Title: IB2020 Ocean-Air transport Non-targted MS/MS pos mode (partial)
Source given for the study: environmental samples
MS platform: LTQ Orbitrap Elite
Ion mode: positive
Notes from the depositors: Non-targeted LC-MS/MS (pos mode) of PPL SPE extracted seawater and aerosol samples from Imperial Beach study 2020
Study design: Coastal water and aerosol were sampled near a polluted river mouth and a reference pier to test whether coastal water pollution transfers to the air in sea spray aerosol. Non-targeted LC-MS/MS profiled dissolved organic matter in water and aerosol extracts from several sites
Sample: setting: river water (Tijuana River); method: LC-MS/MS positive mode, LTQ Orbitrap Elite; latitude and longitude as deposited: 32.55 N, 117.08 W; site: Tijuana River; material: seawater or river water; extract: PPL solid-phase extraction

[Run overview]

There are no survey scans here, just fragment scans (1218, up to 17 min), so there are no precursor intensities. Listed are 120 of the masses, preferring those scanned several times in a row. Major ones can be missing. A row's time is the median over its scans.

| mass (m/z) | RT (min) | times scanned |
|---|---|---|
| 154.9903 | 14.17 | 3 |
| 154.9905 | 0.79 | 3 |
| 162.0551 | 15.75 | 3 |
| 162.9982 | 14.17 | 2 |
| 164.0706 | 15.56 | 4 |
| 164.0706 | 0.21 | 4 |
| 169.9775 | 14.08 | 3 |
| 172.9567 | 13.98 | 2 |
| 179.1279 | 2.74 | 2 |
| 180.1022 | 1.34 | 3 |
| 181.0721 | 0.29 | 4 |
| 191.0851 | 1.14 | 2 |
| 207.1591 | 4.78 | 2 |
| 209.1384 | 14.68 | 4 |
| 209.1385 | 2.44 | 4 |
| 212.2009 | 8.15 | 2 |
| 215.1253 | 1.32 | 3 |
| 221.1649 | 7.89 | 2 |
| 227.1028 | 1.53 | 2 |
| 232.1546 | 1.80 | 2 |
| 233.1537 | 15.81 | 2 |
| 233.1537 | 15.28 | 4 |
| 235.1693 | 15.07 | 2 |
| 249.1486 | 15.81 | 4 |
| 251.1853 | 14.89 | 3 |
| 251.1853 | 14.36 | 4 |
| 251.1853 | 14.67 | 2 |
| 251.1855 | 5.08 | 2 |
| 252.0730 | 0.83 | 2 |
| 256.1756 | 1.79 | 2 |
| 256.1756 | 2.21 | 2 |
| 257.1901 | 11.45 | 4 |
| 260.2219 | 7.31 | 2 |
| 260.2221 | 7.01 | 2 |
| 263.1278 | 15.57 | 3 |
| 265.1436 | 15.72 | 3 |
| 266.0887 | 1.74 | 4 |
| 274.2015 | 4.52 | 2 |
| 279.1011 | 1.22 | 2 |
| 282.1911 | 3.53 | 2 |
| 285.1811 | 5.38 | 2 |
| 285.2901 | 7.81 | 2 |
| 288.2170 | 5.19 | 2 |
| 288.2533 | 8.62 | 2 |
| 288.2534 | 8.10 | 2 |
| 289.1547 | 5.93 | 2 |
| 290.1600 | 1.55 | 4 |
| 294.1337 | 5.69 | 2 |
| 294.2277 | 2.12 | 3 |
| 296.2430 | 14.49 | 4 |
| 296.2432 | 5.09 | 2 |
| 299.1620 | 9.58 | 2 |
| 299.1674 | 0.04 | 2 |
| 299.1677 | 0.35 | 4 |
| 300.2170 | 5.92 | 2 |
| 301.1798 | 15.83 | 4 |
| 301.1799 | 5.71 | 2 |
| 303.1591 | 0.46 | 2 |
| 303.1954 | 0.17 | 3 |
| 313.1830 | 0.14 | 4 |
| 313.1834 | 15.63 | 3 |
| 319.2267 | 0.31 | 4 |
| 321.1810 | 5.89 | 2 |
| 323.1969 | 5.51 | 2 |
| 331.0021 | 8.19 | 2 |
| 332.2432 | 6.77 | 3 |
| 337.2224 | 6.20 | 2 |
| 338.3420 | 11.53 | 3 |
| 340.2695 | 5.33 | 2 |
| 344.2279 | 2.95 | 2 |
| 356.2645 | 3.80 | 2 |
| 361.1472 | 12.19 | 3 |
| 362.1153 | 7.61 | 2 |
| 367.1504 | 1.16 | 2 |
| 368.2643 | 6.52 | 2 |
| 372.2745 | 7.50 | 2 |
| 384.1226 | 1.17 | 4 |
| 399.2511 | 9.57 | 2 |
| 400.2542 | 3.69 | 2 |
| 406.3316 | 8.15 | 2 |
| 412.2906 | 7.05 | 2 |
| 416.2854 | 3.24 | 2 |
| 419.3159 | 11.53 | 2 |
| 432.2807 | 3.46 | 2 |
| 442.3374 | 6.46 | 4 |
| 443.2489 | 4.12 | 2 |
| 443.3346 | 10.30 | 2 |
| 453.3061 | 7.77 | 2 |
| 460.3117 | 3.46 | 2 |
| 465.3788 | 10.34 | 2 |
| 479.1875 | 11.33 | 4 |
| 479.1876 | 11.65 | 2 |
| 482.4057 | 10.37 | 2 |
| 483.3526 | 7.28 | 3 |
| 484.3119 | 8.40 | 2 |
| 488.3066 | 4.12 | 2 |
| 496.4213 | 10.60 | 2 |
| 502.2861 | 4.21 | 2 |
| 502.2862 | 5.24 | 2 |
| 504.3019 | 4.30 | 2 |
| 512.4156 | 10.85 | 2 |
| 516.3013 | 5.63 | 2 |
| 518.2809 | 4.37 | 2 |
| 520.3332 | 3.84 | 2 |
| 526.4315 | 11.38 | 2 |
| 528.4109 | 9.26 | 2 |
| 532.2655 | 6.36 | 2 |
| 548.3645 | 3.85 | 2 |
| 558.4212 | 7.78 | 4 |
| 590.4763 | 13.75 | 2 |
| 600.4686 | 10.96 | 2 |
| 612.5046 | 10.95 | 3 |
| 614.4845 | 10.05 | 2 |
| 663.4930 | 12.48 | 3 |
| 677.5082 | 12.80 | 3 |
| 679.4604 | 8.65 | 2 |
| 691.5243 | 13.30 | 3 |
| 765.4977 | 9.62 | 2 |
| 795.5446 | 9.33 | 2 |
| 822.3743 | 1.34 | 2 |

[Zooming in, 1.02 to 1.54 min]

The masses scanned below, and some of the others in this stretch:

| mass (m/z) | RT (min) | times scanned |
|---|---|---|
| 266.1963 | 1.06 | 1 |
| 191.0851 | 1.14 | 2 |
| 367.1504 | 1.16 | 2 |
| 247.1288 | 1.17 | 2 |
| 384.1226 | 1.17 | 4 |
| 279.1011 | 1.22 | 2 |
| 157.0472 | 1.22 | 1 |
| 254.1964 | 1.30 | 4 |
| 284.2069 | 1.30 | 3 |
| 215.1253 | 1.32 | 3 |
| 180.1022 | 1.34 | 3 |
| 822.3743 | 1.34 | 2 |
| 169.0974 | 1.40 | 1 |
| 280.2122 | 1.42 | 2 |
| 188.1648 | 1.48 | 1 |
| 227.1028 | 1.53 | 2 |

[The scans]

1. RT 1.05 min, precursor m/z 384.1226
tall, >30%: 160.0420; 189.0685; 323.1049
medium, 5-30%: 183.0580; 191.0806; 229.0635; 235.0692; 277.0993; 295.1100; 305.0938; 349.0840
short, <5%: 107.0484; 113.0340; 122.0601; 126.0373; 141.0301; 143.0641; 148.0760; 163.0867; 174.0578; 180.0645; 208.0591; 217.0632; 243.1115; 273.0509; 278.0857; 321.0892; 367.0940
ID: Tentatively amoxicilloic acid, CC1(C)SC(C(NC(=O)C(N)c2ccc(O)cc2)C(=O)O)NC1C(=O)O or a related isomer (C16H21N3O6S, [M+H]+). Estimated probability 0.52. Class: Carboxylic acids and derivatives.
Peaks:
  367.0940: C16H19N2O6S+ (NH3 lost)
  349.0840: C16H17N2O5S+ (H2O + NH3 lost)
  323.1049: C15H19N2O4S+ (CH3NO2 lost)
  321.0892: C15H17N2O4S+ (CH5NO2 lost)
  305.0938: C15H17N2O3S+ (CH5NO3 lost)
  295.1100: C14H19N2O3S+ (C2H3NO3 lost)
  277.0993: C14H17N2O2S+
  243.1115: C14H15N2O2+
  229.0635: C9H13N2O3S+
  191.0806: C10H11N2O2+
  183.0580: C8H11N2OS+
  180.0645: C9H10NO3+
  160.0420: C6H10NO2S+
  113.0340: C4H5N2O2+
  107.0484: C7H7O+

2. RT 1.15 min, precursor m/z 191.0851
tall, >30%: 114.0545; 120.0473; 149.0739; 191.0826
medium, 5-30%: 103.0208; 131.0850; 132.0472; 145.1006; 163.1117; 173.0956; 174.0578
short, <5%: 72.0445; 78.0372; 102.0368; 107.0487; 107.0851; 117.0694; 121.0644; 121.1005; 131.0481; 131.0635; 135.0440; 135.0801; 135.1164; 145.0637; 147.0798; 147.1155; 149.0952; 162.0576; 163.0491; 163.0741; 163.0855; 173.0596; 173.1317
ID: Ion C7H15N2O2S+, likely [M+H]+ of C7H14N2O2S; structure open. Estimated probability 0.87. Class: Carboxylic acids and derivatives.
Structure candidates for C7H14N2O2S [M+H]+, most likely first:
  S-[2-(3-aminopropanoylamino)ethyl] ethanethioate, CC(=O)SCCNC(=O)CCN, p=0.38
  CC(=O)NCCC(=O)SCCN (in silico), p=0.04
  not listed, p=0.58
Peaks:
  191.0826: precursor
  174.0578: C7H12NO2S+ (NH3 lost)
  162.0576: C6H12NO2S+ (CH3N lost)
  149.0739: C5H13N2OS+ (C2H2O lost)
  132.0472: C5H10NOS+ (C2H5NO lost)
  131.0635: C5H11N2S+ (C2H4O2 lost)
  120.0473: C4H10NOS+ (C3H5NO lost)
  114.0545: C5H8NO2+ (C2H7NS lost)
  103.0208: C4H7OS+ (C3H8N2O lost)
  102.0368: C4H8NS+ (C3H7NO2 lost)
  78.0372: C2H8NS+

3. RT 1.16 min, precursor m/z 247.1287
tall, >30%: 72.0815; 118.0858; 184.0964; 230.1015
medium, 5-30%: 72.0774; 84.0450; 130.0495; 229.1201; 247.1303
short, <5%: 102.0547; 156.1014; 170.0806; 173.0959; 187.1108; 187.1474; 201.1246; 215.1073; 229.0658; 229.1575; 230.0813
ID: [M+H]+ of C10H18N2O5; best candidate, uncertain: gamma-glutamylvaline, CC(C)C(NC(=O)CCC(N)C(=O)O)C(=O)O. Estimated probability 0.69. Class: Carboxylic acids and derivatives.
Structure candidates for C10H18N2O5 [M+H]+, most likely first:
  gamma-glutamylvaline, CC(C)C(NC(=O)CCC(N)C(=O)O)C(=O)O, p=0.69
  2-amino-5-[[(1S)-1-carboxybutyl]amino]-5-oxopentanoic acid, CCCC(NC(=O)CCC(N)C(=O)O)C(=O)O, p=0.08
  not listed, p=0.23
Peaks:
  247.1303: precursor
  230.1015: C10H16NO5+ (NH3 lost)
  184.0964: C9H14NO3+ (CH5NO2 lost)
  130.0495: C5H8NO3+
  118.0858: C5H12NO2+
  84.0450: C4H6NO+

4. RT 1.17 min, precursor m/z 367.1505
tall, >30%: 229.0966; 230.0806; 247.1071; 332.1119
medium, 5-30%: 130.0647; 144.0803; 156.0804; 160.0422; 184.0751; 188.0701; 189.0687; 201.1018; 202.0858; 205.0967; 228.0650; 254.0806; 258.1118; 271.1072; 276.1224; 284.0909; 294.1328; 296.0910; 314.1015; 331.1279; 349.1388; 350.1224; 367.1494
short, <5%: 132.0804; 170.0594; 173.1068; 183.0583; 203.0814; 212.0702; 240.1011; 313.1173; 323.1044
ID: [M+H]+ of C17H22N2O7; probably 1-beta-D-Glucopyranosyl-L-tryptophan, NC(Cc1cn(C2OC(CO)C(O)C(O)C2O)c2ccccc12)C(=O)O or a near isomer. Estimated probability 0.74.
Peaks:
  367.1494: precursor
  350.1224: C17H20NO7+ (NH3 lost)
  349.1388: C17H21N2O6+ (H2O lost)
  332.1119: C17H18NO6+ (H2O + NH3 lost)
  331.1279: C17H19N2O5+ (2 H2O lost)
  314.1015: C17H16NO5+ (2 H2O + NH3 lost)
  296.0910: C17H14NO4+
  294.1328: C15H20NO5+ (C2H3NO2 lost)
  284.0909: C16H14NO4+
  276.1224: C15H18NO4+ (C2H5NO3 lost)
  271.1072: C15H15N2O3+
  258.1118: C15H16NO3+
  254.0806: C15H12NO3+
  247.1071: C13H15N2O3+
  230.0806: C13H12NO3+
  229.0966: C13H13N2O2+
  205.0967: C11H13N2O2+
  202.0858: C12H12NO2+
  201.1018: C12H13N2O+
  189.0687: C15H9+
  188.0701: C11H10NO2+
  184.0751: C12H10NO+
  156.0804: C11H10N+
  144.0803: C10H10N+
  130.0647: C9H8N+

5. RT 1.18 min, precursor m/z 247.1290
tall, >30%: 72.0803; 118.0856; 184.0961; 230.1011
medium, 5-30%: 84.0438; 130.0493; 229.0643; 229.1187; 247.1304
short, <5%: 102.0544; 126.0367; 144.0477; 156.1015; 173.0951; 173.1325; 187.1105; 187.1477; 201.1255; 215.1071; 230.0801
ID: [M+H]+ of C10H18N2O5; best candidate, uncertain: gamma-glutamylvaline, CC(C)C(NC(=O)CCC(N)C(=O)O)C(=O)O. Estimated probability 0.69. Class: Carboxylic acids and derivatives.
Structure candidates for C10H18N2O5 [M+H]+, most likely first:
  gamma-glutamylvaline, CC(C)C(NC(=O)CCC(N)C(=O)O)C(=O)O, p=0.69
  2-amino-5-[[(1S)-1-carboxybutyl]amino]-5-oxopentanoic acid, CCCC(NC(=O)CCC(N)C(=O)O)C(=O)O, p=0.08
  not listed, p=0.23
Peaks:
  247.1304: precursor
  230.1011: C10H16NO5+ (NH3 lost)
  184.0961: C9H14NO3+ (CH5NO2 lost)
  130.0493: C5H8NO3+
  118.0856: C5H12NO2+
  84.0438: C4H6NO+
  72.0803: C4H10N+

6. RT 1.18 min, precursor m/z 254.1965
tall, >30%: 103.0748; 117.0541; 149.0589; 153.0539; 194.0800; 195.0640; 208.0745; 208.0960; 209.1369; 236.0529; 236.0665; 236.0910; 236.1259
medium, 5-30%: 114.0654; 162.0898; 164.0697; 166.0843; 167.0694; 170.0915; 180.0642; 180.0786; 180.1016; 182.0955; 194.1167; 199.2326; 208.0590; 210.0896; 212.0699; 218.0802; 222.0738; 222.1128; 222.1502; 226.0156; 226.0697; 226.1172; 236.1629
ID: Precursor loses C2H7N to 209.1369. Low-mass fragments fit 114.0654 C4H8N3O+.

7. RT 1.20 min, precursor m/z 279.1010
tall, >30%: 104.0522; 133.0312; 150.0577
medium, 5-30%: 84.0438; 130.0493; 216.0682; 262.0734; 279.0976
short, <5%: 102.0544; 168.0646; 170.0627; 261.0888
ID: Putatively gamma-Glutamylmethionine (C10H18N2O5S, [M+H]+): CSCCC(NC(=O)CCC(N)C(=O)O)C(=O)O. Class: Organic acids and derivatives > Carboxylic acids and derivatives.
Peaks:
  279.0976: precursor
  262.0734: C10H16NO5S+ (NH3 lost)
  261.0888: C10H17N2O4S+ (H2O lost)
  216.0682: C9H14NO3S+ (CH5NO2 lost)
  170.0627: C8H12NOS+
  168.0646: C8H10NO3+
  150.0577: C5H12NO2S+ (*NC(CCSC)C(=O)O)
  133.0312: C5H9O2S+ (*C(CCSC)C(=O)O)
  130.0493: C5H8NO3+ (*C(=O)CCC(N)C(=O)O)
  104.0522: C4H10NS+
  102.0544: C4H8NO2+ (*CCC(N)C(=O)O)
  84.0438: C4H6NO+

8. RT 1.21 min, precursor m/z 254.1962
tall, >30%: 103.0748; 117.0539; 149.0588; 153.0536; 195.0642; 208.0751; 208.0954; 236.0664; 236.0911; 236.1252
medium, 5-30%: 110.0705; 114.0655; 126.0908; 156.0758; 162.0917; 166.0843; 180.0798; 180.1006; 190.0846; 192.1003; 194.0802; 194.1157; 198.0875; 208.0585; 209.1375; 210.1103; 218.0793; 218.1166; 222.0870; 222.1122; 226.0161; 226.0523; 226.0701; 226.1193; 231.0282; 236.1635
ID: Precursor loses C2H7N to 209.1375. Low-mass fragments fit 114.0655 C4H8N3O+, 110.0705 C5H8N3+. Possible markers: 110.0705 (histidine immonium).

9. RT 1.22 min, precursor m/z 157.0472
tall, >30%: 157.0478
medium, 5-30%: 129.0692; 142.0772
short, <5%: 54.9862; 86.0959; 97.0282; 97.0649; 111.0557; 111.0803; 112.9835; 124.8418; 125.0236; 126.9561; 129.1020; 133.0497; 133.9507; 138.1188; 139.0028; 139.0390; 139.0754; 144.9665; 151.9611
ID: No annotation.

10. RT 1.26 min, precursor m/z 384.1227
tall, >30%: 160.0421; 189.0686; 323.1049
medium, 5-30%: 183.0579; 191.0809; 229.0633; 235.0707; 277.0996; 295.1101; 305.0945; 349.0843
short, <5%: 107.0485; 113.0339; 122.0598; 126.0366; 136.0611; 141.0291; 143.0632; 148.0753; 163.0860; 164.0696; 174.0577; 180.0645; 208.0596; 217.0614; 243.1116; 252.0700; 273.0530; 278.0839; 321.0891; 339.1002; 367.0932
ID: Tentatively amoxicilloic acid, CC1(C)SC(C(NC(=O)C(N)c2ccc(O)cc2)C(=O)O)NC1C(=O)O or a related isomer (C16H21N3O6S, [M+H]+). Estimated probability 0.52. Class: Carboxylic acids and derivatives.
Peaks:
  367.0932: C16H19N2O6S+ (NH3 lost)
  349.0843: C16H17N2O5S+ (H2O + NH3 lost)
  323.1049: C15H19N2O4S+ (CH3NO2 lost)
  321.0891: C15H17N2O4S+ (CH5NO2 lost)
  305.0945: C15H17N2O3S+ (CH5NO3 lost)
  295.1101: C14H19N2O3S+ (C2H3NO3 lost)
  277.0996: C14H17N2O2S+
  243.1116: C14H15N2O2+
  235.0707: C11H11N2O4+
  229.0633: C9H13N2O3S+
  191.0809: C10H11N2O2+
  183.0579: C8H11N2OS+
  180.0645: C9H10NO3+
  160.0421: C6H10NO2S+
  107.0485: C7H7O+

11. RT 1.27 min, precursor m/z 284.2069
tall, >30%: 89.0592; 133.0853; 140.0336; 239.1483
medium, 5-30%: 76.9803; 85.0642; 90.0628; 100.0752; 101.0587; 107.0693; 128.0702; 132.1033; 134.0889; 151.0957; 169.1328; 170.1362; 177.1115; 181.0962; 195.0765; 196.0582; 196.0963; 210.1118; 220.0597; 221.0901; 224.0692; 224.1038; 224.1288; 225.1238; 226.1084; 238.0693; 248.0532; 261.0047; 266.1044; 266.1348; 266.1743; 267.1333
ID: Ion C12H30NO6+, likely [M+NH4]+ of C12H26O6; structure open. Estimated probability 0.86. Class: Organooxygen compounds. A better scan would help confirm this.
Structure candidates for C12H26O6 [M+NH4]+, most likely first:
  3,6,9,12,15-Pentaoxaheptadecan-1-ol, CCOCCOCCOCCOCCOCCO, p=0.49
  not listed, p=0.51
Peaks:
  239.1483: C10H23O6+ (C2H7N lost)
  151.0957: C6H15O4+
  133.0853: C6H13O3+
  107.0693: C4H11O3+
  101.0587: C5H9O2+
  89.0592: C4H9O2+
  85.0642: C5H9O+

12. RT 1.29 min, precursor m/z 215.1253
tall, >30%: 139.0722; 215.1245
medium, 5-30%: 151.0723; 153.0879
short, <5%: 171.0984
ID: Tentatively 2-N,4-N-bis(methoxymethyl)-1,3,5-triazine-2,4,6-triamine, COCNc1nc(N)nc(NCOC)n1 or a related isomer (C7H14N6O2, [M+H]+). Estimated probability 0.51.

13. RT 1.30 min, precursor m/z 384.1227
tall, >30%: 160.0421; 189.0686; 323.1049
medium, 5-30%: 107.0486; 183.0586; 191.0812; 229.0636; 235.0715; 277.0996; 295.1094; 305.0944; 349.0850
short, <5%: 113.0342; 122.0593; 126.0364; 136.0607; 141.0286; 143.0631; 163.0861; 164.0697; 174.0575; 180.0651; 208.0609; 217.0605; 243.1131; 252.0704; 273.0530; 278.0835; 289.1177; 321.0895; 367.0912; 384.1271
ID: Tentatively amoxicilloic acid, CC1(C)SC(C(NC(=O)C(N)c2ccc(O)cc2)C(=O)O)NC1C(=O)O or a related isomer (C16H21N3O6S, [M+H]+). Estimated probability 0.52. Class: Carboxylic acids and derivatives.
Peaks:
  323.1049: C15H19N2O4S+ (CH3NO2 lost)
  321.0895: C15H17N2O4S+ (CH5NO2 lost)
  305.0944: C15H17N2O3S+ (CH5NO3 lost)
  295.1094: C14H19N2O3S+ (C2H3NO3 lost)
  277.0996: C14H17N2O2S+
  229.0636: C9H13N2O3S+
  191.0812: C10H11N2O2+
  183.0586: C8H11N2OS+
  160.0421: C6H10NO2S+
  107.0486: C7H7O+

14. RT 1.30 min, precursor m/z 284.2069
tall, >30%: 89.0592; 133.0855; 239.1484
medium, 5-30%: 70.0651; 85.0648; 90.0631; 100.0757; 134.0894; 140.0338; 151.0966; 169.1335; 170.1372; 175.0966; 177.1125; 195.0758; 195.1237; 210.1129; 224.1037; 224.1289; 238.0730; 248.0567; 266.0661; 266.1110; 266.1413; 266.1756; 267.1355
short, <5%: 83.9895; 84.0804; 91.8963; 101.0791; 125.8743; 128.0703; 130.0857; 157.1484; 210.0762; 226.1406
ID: Ion C12H30NO6+, likely [M+NH4]+ of C12H26O6; structure open. Estimated probability 0.86. Class: Organooxygen compounds. A better scan would help confirm this.
Structure candidates for C12H26O6 [M+NH4]+, most likely first:
  3,6,9,12,15-Pentaoxaheptadecan-1-ol, CCOCCOCCOCCOCCOCCO, p=0.49
  not listed, p=0.51
Peaks:
  239.1484: C10H23O6+ (C2H7N lost)
  151.0966: C6H15O4+
  133.0855: C6H13O3+
  89.0592: C4H9O2+
  85.0648: C5H9O+

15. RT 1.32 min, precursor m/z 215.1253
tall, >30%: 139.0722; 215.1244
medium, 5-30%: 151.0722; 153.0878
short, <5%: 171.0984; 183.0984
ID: Tentatively 2-N,4-N-bis(methoxymethyl)-1,3,5-triazine-2,4,6-triamine, COCNc1nc(N)nc(NCOC)n1 or a related isomer (C7H14N6O2, [M+H]+). Estimated probability 0.51.

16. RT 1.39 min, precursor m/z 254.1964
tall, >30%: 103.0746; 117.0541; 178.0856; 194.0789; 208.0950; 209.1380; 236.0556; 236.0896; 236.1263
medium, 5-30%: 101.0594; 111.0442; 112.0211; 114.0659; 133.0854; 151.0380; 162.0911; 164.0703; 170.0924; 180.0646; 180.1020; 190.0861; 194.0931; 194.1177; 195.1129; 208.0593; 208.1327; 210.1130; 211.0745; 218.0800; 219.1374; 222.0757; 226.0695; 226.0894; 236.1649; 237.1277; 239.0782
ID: Best ion formula, uncertain: C11H28NO5+. This spectrum alone may not be enough to confirm it.

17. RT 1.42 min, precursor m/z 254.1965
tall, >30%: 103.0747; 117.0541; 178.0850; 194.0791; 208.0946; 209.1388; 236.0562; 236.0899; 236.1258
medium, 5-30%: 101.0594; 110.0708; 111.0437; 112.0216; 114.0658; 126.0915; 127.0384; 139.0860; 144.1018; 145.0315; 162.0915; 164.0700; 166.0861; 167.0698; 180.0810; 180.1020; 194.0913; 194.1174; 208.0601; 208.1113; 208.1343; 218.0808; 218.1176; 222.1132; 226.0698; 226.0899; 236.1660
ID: Low-mass fragments fit 139.0860 C7H11N2O+, 114.0658 C4H8N3O+, 110.0708 C5H8N3+.

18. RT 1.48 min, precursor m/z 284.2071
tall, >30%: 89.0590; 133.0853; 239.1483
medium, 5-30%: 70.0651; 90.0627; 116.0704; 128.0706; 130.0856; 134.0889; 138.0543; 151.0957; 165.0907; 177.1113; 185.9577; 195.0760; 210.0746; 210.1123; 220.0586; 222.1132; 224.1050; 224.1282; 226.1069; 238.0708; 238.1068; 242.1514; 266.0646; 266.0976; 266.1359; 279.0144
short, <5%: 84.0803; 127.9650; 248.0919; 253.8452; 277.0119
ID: Ion C12H30NO6+, likely [M+NH4]+ of C12H26O6; structure open. Estimated probability 0.86. Class: Organooxygen compounds. A better scan would help confirm this.
Structure candidates for C12H26O6 [M+NH4]+, most likely first:
  3,6,9,12,15-Pentaoxaheptadecan-1-ol, CCOCCOCCOCCOCCOCCO, p=0.49
  not listed, p=0.51
Peaks:
  239.1483: C10H23O6+ (C2H7N lost)
  151.0957: C6H15O4+
  133.0853: C6H13O3+
  89.0590: C4H9O2+

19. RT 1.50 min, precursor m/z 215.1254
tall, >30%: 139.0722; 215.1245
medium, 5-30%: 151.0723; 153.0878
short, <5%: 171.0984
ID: Tentatively 2-N,4-N-bis(methoxymethyl)-1,3,5-triazine-2,4,6-triamine, COCNc1nc(N)nc(NCOC)n1 or a related isomer (C7H14N6O2, [M+H]+). Estimated probability 0.51.

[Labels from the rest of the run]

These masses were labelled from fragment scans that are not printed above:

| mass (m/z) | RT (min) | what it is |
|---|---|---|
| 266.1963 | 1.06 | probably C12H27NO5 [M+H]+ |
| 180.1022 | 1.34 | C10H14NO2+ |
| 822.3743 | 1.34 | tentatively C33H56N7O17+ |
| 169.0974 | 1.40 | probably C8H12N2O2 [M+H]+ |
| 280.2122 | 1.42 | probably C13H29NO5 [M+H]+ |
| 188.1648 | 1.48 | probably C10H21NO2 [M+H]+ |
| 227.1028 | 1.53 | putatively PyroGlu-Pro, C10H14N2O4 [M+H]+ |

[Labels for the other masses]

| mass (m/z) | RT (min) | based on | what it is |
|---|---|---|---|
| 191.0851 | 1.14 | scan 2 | probably C7H14N2O2S [M+H]+ |
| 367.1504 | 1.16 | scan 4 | likely 1-beta-D-Glucopyranosyl-L-tryptophan or an isomer, C17H22N2O7 [M+H]+ |
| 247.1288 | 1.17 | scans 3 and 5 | tentatively gamma-glutamylvaline, C10H18N2O5 [M+H]+ |
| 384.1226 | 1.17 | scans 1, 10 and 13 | tentatively amoxicilloic acid or an isomer, C16H21N3O6S [M+H]+ |
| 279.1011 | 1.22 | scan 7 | putatively gamma-Glutamylmethionine, C10H18N2O5S [M+H]+ |
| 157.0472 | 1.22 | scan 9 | unknown |
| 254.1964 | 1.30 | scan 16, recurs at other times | tentatively C11H28NO5+ (perhaps background, or a peak's tail) |
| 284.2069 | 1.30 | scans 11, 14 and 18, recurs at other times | probably C12H26O6 [M+NH4]+ (perhaps background, or a peak's tail) |
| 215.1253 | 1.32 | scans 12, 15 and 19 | tentatively 2-N,4-N-bis(methoxymethyl)-1,3,5-triazine-2,4,6-triamine or an isomer, C7H14N6O2 [M+H]+, usually a lab contaminant |